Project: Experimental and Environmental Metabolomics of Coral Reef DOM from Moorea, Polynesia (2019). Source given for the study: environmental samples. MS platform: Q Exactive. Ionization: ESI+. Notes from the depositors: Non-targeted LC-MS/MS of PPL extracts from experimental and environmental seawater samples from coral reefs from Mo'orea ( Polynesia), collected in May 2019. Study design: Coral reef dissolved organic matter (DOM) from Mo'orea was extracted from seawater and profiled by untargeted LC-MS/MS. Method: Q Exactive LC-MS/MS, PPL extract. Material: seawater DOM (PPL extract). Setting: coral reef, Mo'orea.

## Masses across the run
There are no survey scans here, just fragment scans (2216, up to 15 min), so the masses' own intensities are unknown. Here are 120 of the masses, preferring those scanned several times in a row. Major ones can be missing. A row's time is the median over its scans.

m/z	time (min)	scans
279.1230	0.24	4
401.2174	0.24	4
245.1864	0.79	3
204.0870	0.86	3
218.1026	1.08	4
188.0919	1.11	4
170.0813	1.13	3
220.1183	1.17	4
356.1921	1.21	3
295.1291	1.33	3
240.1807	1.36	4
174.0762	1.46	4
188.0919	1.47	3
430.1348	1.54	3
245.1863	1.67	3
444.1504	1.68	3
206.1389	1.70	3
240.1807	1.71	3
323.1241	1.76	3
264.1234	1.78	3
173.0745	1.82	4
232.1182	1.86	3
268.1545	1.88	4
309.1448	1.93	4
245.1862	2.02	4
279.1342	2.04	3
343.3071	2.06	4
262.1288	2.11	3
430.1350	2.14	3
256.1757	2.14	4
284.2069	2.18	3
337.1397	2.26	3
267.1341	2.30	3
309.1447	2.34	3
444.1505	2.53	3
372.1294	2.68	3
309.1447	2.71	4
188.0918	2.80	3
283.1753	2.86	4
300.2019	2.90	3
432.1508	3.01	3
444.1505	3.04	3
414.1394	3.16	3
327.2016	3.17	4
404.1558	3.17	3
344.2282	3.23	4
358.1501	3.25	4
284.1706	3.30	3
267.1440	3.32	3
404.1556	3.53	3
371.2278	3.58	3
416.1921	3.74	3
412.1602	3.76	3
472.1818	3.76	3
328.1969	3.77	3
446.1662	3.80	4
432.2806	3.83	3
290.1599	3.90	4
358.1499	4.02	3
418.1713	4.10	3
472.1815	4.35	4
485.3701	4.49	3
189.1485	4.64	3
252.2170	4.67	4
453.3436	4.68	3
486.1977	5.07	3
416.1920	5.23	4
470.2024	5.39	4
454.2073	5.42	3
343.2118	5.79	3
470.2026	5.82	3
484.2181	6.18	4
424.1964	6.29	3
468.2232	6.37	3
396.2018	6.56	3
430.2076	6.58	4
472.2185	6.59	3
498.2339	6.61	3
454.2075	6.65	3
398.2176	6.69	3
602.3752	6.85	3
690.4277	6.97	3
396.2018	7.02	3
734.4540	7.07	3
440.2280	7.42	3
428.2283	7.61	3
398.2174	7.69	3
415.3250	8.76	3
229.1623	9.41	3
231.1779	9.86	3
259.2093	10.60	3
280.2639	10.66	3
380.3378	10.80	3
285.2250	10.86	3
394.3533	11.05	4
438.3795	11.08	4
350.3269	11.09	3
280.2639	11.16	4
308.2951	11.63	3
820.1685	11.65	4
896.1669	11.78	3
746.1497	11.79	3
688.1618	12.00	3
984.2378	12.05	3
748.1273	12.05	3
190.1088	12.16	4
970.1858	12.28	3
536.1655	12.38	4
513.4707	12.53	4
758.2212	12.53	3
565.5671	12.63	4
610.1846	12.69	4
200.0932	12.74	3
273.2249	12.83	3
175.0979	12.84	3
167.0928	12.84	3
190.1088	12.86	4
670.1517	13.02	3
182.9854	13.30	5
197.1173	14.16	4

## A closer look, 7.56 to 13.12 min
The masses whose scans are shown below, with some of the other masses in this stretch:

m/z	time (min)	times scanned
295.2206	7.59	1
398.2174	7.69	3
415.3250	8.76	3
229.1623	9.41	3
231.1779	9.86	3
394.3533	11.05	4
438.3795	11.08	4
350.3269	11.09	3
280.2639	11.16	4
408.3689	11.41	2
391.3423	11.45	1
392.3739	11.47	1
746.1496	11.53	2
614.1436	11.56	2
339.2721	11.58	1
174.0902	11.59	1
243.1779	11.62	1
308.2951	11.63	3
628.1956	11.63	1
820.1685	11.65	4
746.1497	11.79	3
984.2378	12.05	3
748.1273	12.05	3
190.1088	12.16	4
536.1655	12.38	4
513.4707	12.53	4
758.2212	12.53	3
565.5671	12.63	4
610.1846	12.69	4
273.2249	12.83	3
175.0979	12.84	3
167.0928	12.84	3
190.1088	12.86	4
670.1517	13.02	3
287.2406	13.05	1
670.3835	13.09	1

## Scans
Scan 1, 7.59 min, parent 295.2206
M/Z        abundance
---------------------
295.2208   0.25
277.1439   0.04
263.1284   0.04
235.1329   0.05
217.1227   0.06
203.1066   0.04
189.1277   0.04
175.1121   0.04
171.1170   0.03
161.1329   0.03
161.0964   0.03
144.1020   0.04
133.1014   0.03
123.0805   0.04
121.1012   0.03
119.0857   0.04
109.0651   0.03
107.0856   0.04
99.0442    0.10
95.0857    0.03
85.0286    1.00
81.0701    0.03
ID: By mass alone: 85.0286 C4H5O2+.

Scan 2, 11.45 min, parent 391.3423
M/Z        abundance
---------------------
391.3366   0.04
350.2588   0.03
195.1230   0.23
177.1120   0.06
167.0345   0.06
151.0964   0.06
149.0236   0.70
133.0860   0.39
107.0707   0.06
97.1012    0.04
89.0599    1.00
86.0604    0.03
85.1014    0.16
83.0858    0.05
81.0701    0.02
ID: Likely 2-[2-[2-(2-tetradecoxyethoxy)ethoxy]ethoxy]ethanol, CCCCCCCCCCCCCCOCCOCCOCCOCCO or a close isomer (C22H46O5, [M+H]+). Estimated probability 0.71. Likely class: Organooxygen compounds.
Assigned peaks: 195.1230 C8H19O5+; 151.0964 C6H15O4+; 107.0707 C4H11O3+; 85.1014 C6H13+; 83.0858 C6H11+

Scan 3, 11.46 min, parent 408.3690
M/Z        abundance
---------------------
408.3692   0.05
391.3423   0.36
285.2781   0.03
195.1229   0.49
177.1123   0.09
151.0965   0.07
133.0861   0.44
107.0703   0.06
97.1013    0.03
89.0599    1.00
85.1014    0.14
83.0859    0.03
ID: Elutes with scan 2, and the two masses fit one molecule, C22H46O5, as [M+H]+ there and [M+NH4]+ here. Tentatively 2-[2-[2-(2-tetradecoxyethoxy)ethoxy]ethoxy]ethanol, CCCCCCCCCCCCCCOCCOCCOCCOCCO or a related isomer (C22H46O5, [M+NH4]+). Estimated probability 0.69. Likely class: Organooxygen compounds.
Assigned peaks: 408.3692 C22H50NO5+ precursor; 391.3423 C22H47O5+ (NH3 lost); 195.1229 C8H19O5+; 151.0965 C6H15O4+; 107.0703 C4H11O3+; 85.1014 C6H13+

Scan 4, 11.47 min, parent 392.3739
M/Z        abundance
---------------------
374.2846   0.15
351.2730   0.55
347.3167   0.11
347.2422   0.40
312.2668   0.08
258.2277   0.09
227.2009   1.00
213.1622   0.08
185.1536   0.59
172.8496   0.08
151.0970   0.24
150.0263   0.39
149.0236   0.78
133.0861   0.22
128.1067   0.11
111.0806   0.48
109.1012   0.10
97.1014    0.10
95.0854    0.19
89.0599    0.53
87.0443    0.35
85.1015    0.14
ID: Ion formula probably C22H50NO4+.

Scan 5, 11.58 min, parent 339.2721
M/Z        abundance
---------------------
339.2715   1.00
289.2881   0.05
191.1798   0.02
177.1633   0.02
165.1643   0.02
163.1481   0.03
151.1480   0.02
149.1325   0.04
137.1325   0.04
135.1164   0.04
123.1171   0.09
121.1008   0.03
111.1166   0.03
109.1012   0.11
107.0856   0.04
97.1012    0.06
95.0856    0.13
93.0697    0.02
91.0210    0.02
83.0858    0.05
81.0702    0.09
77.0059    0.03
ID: Candidate ion formulas, none certain: C21H39OS+, score 0.83. Assuming C21H39OS+: assigned product ions: 191.1798 C14H23+, 177.1633 C13H21+, 165.1643 C12H21+, 163.1481 C12H19+, 151.1480 C11H19+, 149.1325 C11H17+, 137.1325 C10H17+, 135.1164 C10H15+, 123.1171 C9H15+, 121.1008 C9H13+, 111.1166 C8H15+, 109.1012 C8H13+, 107.0856 C8H11+, 97.1012 C7H13+, 95.0856 C7H11+, 93.0697 C7H9+, 91.0210 C3H7OS+, 83.0858 C6H11+, 81.0702 C6H9+, 77.0059 C2H5OS+.

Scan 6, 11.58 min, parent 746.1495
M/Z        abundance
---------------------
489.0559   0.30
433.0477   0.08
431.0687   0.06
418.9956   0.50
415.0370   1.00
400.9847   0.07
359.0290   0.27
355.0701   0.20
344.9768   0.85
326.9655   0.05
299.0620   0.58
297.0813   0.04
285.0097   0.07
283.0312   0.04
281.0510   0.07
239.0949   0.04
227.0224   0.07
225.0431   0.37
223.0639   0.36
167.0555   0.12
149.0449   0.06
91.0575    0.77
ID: Reads as siloxane background ion. Estimated probability 0.95.

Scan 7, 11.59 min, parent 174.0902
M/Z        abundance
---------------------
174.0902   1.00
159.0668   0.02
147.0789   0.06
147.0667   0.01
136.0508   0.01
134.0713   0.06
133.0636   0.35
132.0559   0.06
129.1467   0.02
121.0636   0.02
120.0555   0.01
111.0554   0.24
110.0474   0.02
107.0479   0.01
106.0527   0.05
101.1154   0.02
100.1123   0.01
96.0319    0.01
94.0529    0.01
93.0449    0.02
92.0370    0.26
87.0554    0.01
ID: Losses from the precursor: HCN to 147.0789. By mass alone: 134.0713 C7H8N3+, 132.0559 C7H6N3+.

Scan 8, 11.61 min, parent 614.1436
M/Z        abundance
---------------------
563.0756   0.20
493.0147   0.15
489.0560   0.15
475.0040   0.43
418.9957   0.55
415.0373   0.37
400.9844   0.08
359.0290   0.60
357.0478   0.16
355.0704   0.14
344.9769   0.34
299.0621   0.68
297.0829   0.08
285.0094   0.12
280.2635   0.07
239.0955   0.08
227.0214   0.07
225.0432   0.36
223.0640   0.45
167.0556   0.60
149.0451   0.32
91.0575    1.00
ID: Reads as siloxane background ion. Estimated probability 0.95.

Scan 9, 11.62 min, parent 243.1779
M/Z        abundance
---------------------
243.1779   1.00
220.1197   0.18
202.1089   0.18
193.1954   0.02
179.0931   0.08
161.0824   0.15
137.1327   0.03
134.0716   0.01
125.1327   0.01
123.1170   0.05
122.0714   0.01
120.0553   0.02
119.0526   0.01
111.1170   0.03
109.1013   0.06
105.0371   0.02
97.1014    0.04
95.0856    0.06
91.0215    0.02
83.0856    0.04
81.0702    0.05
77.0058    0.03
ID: By mass alone: 137.1327 C10H17+, 125.1327 C9H17+, 123.1170 C9H15+, 111.1170 C8H15+, 109.1013 C8H13+, 97.1014 C7H13+, 95.0856 C7H11+, 83.0856 C6H11+, 81.0702 C6H9+.

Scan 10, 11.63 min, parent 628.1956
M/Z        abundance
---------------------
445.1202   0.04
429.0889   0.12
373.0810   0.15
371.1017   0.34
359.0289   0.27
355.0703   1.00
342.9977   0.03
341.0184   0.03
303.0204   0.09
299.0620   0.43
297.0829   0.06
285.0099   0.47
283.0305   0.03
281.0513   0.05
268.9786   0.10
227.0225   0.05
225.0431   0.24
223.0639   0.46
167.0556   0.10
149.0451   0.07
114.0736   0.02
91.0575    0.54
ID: Reads as siloxane background ion. Estimated probability 0.95.

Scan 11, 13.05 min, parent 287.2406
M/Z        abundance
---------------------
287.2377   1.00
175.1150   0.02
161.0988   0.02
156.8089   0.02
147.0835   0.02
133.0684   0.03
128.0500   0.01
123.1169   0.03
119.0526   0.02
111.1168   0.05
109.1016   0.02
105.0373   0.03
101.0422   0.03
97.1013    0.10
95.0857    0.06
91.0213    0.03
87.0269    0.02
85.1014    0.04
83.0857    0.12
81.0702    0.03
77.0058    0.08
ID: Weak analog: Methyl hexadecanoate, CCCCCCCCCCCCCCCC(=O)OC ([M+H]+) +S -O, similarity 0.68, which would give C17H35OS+. Candidate ion formulas, none certain: C17H35OS+, score 0.32. By mass alone: 111.1168 C8H15+, 97.1013 C7H13+, 85.1014 C6H13+, 83.0857 C6H11+, 81.0702 C6H9+.

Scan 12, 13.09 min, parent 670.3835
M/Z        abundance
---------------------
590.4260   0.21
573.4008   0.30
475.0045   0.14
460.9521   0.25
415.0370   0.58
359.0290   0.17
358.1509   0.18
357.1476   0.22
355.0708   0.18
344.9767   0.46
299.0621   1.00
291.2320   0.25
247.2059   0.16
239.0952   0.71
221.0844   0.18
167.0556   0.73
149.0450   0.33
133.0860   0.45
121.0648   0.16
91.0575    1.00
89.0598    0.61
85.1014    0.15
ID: Ion formula probably C31H60NO12S+. This scan alone may not settle the call. Estimated probability 0.79.
Assigned peaks: 590.4260 C31H60NO9+ (SO3 lost); 573.4008 C31H57O9+ (H3NO3S lost); 359.0290 C10H15O12S+; 358.1509 C16H24NO8+; 355.0708 C12H19O10S+; 299.0621 C9H15O11+; 291.2320 C19H31O2+; 247.2059 C17H27O+; 239.0952 C9H19O5S+; 221.0844 C9H17O4S+; 167.0556 C5H11O6+; 149.0450 C5H9O5+; 133.0860 C6H13O3+; 121.0648 C8H9O+; 91.0575 C4H11S+; 89.0598 C4H9O2+; 85.1014 C6H13+

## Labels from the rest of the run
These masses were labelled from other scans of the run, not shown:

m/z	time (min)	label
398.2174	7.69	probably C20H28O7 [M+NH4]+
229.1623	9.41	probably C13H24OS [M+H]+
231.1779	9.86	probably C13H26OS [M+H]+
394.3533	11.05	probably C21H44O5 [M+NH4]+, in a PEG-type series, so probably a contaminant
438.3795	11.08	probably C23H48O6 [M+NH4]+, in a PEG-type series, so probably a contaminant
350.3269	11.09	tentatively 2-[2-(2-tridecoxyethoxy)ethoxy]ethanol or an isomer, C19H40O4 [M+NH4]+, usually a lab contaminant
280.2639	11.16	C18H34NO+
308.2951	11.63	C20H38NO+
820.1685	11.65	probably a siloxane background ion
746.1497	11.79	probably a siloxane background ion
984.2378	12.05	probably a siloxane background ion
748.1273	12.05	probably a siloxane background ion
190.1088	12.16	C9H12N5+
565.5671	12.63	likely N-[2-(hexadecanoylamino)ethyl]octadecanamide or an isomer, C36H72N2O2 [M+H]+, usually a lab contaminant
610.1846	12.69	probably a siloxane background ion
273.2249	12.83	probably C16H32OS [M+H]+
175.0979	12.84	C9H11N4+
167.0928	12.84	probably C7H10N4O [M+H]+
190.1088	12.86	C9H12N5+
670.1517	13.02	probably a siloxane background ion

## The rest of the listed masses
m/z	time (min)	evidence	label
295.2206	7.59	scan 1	unlabelled
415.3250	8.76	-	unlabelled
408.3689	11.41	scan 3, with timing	probably [M+NH4]+ of the molecule that gives 391.3423 (C22H46O5), usually a lab contaminant
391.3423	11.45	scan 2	likely 2-[2-[2-(2-tetradecoxyethoxy)ethoxy]ethoxy]ethanol or an isomer, C22H46O5 [M+H]+, usually a lab contaminant
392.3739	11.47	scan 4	tentatively C22H50NO4+
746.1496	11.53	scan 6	probably a siloxane background ion
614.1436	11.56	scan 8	probably a siloxane background ion
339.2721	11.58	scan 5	unlabelled
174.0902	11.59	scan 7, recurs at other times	unlabelled (perhaps background, or a peak's tail)
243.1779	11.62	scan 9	unlabelled
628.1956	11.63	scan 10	probably a siloxane background ion
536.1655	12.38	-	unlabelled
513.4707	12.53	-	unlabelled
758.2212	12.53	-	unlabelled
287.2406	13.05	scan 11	unlabelled
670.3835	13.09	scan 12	tentatively C31H60NO12S+

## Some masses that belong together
- At 11.45 min, 2 masses probably come from one molecule, likely 2-[2-[2-(2-tetradecoxyethoxy)ethoxy]ethoxy]ethanol or an isomer (C22H46O5), usually a lab contaminant: 391.3423 [M+H]+ and 408.3689 [M+NH4]+.